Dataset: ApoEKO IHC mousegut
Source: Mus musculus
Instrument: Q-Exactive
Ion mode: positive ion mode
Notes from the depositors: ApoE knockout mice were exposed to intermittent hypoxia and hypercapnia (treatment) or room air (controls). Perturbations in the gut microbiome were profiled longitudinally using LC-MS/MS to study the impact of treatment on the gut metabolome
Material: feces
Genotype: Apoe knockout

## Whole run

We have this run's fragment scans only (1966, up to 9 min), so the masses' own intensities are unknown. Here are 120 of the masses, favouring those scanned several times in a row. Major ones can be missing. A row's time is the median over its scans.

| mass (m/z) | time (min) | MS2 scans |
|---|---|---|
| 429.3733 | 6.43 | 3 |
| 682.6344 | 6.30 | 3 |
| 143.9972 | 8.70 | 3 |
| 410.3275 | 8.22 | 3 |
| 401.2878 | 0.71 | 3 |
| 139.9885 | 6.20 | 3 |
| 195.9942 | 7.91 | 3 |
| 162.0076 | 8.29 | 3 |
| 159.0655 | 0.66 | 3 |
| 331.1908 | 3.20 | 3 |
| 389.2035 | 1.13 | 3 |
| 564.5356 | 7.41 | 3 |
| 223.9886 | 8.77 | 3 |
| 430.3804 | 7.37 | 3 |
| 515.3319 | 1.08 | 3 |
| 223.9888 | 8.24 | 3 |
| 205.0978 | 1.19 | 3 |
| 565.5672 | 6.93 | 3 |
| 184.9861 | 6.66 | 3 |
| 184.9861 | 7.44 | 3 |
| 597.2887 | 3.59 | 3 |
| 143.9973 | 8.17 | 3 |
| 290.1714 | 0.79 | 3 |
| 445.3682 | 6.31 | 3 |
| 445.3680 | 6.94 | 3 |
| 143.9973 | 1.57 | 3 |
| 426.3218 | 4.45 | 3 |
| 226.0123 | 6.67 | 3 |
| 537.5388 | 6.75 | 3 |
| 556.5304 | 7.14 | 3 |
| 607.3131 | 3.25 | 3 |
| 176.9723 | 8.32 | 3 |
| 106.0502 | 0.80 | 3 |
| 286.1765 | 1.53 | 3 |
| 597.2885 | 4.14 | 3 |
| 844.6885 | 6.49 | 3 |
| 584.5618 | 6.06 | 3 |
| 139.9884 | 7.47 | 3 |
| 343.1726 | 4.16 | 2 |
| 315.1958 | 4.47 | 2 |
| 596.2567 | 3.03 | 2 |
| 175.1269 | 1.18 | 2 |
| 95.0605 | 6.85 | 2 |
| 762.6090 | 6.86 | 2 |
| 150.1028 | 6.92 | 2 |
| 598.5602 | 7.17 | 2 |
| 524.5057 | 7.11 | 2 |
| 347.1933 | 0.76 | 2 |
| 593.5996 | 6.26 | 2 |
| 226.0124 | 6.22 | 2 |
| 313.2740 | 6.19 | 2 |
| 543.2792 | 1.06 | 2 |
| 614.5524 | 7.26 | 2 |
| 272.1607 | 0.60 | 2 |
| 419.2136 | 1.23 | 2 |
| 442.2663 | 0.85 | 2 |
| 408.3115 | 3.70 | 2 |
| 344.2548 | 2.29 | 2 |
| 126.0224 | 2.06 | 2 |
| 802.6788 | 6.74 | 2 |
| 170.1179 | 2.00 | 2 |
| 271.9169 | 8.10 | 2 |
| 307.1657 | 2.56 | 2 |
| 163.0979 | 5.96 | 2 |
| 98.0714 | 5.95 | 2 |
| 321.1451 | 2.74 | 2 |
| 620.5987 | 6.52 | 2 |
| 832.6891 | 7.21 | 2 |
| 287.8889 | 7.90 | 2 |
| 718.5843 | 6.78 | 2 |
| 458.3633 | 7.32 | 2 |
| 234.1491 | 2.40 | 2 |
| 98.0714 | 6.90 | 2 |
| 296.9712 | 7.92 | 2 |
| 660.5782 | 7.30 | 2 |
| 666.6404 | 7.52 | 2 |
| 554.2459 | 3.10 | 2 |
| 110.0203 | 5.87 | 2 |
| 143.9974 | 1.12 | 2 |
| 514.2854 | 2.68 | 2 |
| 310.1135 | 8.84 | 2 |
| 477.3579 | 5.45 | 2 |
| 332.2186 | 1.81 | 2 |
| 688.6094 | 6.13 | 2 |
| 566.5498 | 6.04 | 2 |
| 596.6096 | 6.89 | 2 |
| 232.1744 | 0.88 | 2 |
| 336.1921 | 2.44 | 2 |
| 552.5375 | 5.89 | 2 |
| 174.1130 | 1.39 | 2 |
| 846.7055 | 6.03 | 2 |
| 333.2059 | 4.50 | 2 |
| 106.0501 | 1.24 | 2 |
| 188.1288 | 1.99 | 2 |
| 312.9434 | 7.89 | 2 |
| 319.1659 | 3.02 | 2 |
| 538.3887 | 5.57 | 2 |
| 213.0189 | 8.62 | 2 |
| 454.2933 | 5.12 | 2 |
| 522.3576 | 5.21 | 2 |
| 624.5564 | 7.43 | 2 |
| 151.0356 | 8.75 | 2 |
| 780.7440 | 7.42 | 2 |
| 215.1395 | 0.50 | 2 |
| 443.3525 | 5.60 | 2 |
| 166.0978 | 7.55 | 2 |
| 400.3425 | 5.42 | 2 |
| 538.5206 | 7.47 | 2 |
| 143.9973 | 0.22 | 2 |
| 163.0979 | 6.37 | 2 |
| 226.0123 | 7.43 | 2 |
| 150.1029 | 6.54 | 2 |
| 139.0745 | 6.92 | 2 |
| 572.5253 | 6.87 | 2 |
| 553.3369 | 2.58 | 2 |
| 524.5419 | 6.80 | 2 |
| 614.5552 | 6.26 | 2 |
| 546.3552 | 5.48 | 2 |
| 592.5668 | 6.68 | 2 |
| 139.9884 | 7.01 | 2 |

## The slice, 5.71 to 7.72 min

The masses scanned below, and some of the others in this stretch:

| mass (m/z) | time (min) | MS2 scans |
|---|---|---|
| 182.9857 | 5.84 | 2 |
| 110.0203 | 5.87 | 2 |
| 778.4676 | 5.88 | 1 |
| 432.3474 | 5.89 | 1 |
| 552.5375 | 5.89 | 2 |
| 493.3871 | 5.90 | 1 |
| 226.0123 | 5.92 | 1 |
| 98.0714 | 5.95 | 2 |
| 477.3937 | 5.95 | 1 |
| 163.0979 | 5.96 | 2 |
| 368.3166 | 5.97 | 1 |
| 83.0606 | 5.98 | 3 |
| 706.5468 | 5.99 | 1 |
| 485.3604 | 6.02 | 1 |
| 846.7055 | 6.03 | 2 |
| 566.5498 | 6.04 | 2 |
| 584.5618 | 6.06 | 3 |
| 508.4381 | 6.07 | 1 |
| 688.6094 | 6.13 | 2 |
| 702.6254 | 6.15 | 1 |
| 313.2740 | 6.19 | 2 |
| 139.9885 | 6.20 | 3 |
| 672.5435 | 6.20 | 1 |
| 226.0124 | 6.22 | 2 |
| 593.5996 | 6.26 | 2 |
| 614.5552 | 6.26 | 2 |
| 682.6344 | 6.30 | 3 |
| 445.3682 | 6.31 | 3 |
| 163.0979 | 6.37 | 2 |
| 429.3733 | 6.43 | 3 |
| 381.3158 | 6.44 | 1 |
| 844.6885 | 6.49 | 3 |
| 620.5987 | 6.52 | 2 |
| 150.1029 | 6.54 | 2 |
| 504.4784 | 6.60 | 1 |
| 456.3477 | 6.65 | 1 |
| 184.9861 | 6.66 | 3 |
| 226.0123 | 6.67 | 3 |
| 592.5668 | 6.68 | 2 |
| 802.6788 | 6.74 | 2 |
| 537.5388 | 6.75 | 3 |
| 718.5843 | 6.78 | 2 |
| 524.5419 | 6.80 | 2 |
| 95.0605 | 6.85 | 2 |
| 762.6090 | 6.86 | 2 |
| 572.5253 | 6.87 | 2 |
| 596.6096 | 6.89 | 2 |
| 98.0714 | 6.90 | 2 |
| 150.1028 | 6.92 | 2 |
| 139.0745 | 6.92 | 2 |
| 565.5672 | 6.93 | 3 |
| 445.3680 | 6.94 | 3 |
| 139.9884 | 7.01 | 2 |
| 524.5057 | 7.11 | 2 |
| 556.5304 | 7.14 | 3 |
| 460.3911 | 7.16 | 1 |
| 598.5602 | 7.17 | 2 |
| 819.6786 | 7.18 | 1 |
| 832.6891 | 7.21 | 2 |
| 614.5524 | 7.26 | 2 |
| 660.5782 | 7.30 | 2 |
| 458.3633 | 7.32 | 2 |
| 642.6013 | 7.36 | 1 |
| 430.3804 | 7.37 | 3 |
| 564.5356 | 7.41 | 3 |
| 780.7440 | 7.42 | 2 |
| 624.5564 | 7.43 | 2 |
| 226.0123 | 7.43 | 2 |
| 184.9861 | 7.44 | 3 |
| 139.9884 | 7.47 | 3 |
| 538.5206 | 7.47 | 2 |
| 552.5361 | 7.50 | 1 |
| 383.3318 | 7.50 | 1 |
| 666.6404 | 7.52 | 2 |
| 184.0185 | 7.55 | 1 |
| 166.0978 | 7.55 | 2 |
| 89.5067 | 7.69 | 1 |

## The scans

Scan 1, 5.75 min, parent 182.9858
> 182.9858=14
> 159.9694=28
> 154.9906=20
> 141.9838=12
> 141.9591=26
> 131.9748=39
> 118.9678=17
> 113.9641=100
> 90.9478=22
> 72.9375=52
Reads as inorganic or metal-containing ion.

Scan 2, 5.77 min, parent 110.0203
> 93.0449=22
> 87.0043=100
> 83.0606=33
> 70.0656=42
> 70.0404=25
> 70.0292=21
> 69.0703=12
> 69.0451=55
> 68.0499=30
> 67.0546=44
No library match. No confident formula. By mass alone: 70.0292 C3H4NO+.

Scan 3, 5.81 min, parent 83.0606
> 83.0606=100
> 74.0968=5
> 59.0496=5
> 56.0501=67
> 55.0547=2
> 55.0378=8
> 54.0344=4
C4H7N2+; most likely C4H6N2 as [M+H]+. No structure assigned.
Ranked candidates for C4H6N2 [M+H]+: 1-Methylimidazole, Cn1ccnc1 0.18; 4-methylimidazole, Cc1cnc[nH]1 0.07; not listed 0.75

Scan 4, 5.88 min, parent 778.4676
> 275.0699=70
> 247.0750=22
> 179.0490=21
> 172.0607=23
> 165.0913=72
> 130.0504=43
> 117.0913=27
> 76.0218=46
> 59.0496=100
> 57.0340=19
Best ion formula, uncertain: C41H68N3O9S+.

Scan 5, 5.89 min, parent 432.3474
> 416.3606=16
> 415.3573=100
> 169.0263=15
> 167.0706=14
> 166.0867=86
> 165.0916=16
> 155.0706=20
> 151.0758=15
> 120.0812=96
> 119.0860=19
[M+H]+ of C27H45NO3; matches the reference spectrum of CCCCCCCCCCCCCCCCCC(=O)NC(Cc1ccccc1)C(=O)O. The spectrum does not place double bonds or branches.

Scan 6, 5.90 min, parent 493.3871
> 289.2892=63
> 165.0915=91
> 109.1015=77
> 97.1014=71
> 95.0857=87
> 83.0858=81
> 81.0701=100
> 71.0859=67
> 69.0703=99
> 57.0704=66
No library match. No confident formula. By mass alone: 109.1015 C8H13+, 95.0857 C7H11+, 83.0858 C6H11+, 81.0701 C6H9+, 69.0703 C5H9+.

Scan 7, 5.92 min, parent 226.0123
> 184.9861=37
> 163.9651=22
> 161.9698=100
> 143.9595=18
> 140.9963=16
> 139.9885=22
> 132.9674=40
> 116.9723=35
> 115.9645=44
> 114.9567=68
Reads as inorganic or metal-containing ion.

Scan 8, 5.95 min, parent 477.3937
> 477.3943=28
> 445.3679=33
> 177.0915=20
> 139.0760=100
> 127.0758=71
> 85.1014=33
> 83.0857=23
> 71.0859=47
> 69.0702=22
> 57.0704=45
The ion is C30H53O4+.

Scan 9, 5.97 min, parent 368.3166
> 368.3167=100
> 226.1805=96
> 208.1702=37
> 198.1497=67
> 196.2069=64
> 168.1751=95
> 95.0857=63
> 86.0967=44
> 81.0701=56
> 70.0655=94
Best ion formula, uncertain: C22H42NO3+.

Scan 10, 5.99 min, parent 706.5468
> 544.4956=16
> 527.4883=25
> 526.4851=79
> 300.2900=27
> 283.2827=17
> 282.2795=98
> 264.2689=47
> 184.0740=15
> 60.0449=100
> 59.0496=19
C38H76NO10+; most likely C38H75NO10 as [M+H]+. No structure assigned.

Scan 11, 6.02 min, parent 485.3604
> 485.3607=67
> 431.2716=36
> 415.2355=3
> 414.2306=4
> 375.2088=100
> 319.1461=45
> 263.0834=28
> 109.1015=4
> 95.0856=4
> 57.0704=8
The ion is C29H50NaO4+. Another ion of the same compound would help confirm this. Some main peaks are unassigned, so the spectrum may be mixed.

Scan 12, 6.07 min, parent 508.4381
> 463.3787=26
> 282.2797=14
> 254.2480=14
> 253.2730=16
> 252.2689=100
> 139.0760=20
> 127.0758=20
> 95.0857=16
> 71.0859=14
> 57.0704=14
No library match. Candidate ion formulas, none certain: C31H58NO4+, score 0.58. By mass alone: 139.0760 C8H11O2+, 127.0758 C7H11O2+, 95.0857 C7H11+, 71.0859 C5H11+, 57.0704 C4H9+.

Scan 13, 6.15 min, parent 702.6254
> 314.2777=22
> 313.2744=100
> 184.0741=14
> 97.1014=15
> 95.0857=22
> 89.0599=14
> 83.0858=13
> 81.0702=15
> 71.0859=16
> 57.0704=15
Best ion formula, uncertain: C41H84NO7+.

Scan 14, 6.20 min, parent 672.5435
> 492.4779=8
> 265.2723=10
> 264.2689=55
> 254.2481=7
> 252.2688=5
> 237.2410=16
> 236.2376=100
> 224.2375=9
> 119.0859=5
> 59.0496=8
Level 3: HexCer 32:1;O2 | C38H73NO8 | [M+H]+. Only the total of carbons and double bonds is known.

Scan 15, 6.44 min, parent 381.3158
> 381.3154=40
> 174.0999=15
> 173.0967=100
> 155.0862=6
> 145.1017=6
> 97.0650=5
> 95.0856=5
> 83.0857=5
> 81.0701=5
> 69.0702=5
Best ion formula, uncertain: C27H41O+.

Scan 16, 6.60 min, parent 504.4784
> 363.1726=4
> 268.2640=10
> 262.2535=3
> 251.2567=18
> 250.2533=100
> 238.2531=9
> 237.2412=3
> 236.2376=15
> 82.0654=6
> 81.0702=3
Likely the lipid Cer 33:2;O2 (C33H63NO3, [M+H-H2O]+).

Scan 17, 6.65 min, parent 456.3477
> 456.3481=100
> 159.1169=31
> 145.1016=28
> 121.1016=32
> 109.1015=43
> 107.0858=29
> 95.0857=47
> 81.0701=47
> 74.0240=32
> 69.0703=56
The ion is C29H46NO3+.

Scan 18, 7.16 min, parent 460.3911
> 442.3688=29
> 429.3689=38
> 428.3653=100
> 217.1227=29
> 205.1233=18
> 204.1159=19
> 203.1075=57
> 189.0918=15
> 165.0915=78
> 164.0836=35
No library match. No confident formula. Mass differences fit CH4O to 428.3653.

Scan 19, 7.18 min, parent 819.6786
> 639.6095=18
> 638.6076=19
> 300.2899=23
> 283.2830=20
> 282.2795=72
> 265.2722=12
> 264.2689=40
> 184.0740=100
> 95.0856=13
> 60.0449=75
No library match. No confident formula. By mass alone: 95.0856 C7H11+, 60.0449 C2H6NO+.

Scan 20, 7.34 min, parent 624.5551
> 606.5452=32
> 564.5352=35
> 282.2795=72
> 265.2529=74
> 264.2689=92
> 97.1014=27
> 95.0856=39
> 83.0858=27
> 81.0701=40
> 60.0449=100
The ion is C38H74NO5+.

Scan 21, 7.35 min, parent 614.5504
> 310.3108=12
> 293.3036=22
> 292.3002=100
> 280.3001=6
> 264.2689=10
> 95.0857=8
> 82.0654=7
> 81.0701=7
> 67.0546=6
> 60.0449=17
Level 4: C40H71NO3 | [M+H]+.

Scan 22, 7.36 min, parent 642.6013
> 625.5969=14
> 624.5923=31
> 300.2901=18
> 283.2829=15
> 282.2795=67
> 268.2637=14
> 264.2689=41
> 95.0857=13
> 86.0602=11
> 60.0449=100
C39H80NO5+; most likely C39H79NO5 as [M+H]+. No structure assigned.

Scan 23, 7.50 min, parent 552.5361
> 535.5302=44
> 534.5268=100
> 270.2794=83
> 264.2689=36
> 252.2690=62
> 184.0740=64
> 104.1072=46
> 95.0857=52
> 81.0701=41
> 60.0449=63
ceramide; Cer 18:1;O2/17:0; C35H69NO3; [M+H]+. Double-bond positions are not determined.

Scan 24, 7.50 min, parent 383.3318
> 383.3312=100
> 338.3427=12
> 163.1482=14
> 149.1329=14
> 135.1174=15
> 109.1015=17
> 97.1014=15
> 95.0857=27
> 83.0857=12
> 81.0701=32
The ion is C27H43O+.

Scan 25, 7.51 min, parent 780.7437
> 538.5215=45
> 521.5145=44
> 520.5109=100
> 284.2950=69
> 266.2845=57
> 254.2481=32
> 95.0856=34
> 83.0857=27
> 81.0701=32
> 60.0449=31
Tentatively CCCCCCCCCCCCCCCC(O)C(CO)NC(=O)CC(CCCCCCCCCCCCC)OC(=O)CCCCCCCCCCCCCC or a related isomer (C49H97NO5, [M+H]+). Class: Fatty Acyls.
Ranked candidates for C49H97NO5 [M+H]+: CCCCCCCCCCCCCCCC(O)C(CO)NC(=O)CC(CCCCCCCCCCCCC)OC(=O)CCCCCCCCCCCCCC 0.41; not listed 0.59

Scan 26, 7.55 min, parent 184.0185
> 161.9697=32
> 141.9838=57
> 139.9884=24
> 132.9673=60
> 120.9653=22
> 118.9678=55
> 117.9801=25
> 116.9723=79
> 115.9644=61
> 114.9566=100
Reads as inorganic or metal-containing ion.

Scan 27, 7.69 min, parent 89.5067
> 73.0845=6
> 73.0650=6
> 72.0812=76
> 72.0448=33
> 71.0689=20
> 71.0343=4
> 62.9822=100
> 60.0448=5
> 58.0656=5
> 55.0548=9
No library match. No confident formula.

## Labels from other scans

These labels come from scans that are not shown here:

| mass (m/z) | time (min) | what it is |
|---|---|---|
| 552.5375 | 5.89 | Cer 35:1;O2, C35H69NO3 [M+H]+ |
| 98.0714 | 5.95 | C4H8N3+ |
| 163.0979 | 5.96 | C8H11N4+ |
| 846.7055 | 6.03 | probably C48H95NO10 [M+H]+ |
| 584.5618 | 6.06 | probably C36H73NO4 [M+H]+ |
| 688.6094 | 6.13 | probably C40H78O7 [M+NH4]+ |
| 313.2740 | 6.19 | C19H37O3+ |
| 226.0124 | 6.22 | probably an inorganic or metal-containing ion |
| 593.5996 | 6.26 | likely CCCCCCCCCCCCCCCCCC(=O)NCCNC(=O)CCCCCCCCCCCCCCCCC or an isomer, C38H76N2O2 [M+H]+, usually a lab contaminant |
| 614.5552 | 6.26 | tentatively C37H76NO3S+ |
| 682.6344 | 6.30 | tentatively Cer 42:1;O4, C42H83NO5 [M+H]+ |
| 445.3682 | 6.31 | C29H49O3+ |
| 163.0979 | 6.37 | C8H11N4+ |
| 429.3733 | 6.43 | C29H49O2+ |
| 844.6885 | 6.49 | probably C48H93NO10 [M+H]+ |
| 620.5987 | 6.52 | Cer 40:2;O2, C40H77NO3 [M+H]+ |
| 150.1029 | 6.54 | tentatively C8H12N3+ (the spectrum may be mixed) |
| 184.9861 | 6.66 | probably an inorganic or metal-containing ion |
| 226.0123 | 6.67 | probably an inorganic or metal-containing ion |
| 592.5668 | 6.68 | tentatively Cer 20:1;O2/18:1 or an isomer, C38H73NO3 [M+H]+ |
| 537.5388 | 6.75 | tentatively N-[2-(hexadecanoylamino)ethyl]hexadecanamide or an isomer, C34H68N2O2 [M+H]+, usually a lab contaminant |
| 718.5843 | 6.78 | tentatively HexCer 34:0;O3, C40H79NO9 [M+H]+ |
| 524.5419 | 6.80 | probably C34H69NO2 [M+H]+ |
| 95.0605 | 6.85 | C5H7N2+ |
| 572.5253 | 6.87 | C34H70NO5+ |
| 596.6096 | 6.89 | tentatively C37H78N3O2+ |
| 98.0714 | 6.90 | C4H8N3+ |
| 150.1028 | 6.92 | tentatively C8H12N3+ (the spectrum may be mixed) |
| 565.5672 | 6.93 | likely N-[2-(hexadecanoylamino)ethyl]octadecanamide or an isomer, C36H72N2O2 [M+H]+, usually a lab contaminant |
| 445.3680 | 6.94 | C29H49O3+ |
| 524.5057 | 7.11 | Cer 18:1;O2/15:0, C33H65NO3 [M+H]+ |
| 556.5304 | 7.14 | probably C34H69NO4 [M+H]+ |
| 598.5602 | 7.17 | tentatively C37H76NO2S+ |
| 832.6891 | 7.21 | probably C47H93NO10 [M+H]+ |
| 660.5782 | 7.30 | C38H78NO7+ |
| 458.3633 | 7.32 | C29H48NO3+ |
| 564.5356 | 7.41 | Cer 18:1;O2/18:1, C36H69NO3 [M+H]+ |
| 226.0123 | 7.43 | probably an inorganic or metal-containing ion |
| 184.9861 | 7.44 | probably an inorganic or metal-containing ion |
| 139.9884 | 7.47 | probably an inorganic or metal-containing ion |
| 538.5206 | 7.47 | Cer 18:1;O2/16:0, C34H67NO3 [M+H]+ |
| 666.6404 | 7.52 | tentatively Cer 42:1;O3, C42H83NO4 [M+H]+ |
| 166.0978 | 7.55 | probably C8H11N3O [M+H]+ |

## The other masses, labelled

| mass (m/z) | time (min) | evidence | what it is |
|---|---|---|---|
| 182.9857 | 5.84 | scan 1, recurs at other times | probably an inorganic or metal-containing ion (perhaps background, or a peak's tail) |
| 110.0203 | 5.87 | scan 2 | unlabelled |
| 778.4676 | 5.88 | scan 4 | tentatively C41H68N3O9S+ |
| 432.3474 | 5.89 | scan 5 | putatively CCCCCCCCCCCCCCCCCC(=O)NC(Cc1ccccc1)C(=O)O or an isomer, C27H45NO3 [M+H]+ |
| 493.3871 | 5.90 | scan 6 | unlabelled |
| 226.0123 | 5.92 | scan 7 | probably an inorganic or metal-containing ion |
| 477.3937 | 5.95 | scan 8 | C30H53O4+ |
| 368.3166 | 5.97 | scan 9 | tentatively C22H42NO3+ |
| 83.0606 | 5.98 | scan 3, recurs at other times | probably C4H6N2 [M+H]+ (perhaps background, or a peak's tail) |
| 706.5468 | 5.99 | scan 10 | probably C38H75NO10 [M+H]+ |
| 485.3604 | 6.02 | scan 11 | probably C29H50NaO4+ (the spectrum may be mixed) |
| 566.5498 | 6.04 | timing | probably [M+H-H2O]+ of the molecule that gives 584.5618 (C36H73NO4) |
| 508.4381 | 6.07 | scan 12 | unlabelled |
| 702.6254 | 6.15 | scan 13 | tentatively C41H84NO7+ |
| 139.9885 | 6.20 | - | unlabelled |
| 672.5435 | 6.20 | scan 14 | HexCer 32:1;O2, C38H73NO8 [M+H]+ |
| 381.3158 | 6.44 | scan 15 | tentatively C27H41O+ |
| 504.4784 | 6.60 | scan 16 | likely Cer 33:2;O2, C33H63NO3 [M+H-H2O]+ |
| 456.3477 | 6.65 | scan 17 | C29H46NO3+ |
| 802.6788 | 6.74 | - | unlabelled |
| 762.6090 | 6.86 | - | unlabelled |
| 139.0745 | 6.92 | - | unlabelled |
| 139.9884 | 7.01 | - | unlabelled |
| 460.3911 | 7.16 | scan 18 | unlabelled |
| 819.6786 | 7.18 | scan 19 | unlabelled |
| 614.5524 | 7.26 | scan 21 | probably C40H71NO3 [M+H]+ |
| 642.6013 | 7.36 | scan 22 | probably C39H79NO5 [M+H]+ |
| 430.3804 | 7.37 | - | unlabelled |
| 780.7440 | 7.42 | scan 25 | tentatively CCCCCCCCCCCCCCCC(O)C(CO)NC(=O)CC(CCCCCCCCCCCCC)OC(=O)CCCCCCCCCCCCCC or an isomer, C49H97NO5 [M+H]+ |
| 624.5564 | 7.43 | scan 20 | C38H74NO5+ |
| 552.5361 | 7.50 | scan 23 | Cer 18:1;O2/17:0, C35H69NO3 [M+H]+ |
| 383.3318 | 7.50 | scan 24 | C27H43O+ |
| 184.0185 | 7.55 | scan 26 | probably an inorganic or metal-containing ion |
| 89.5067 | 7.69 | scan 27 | unlabelled |

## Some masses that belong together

- At 6.06 min, 2 masses probably come from one molecule, C36H73NO4: 584.5618 [M+H]+ and 566.5498 [M+H-H2O]+.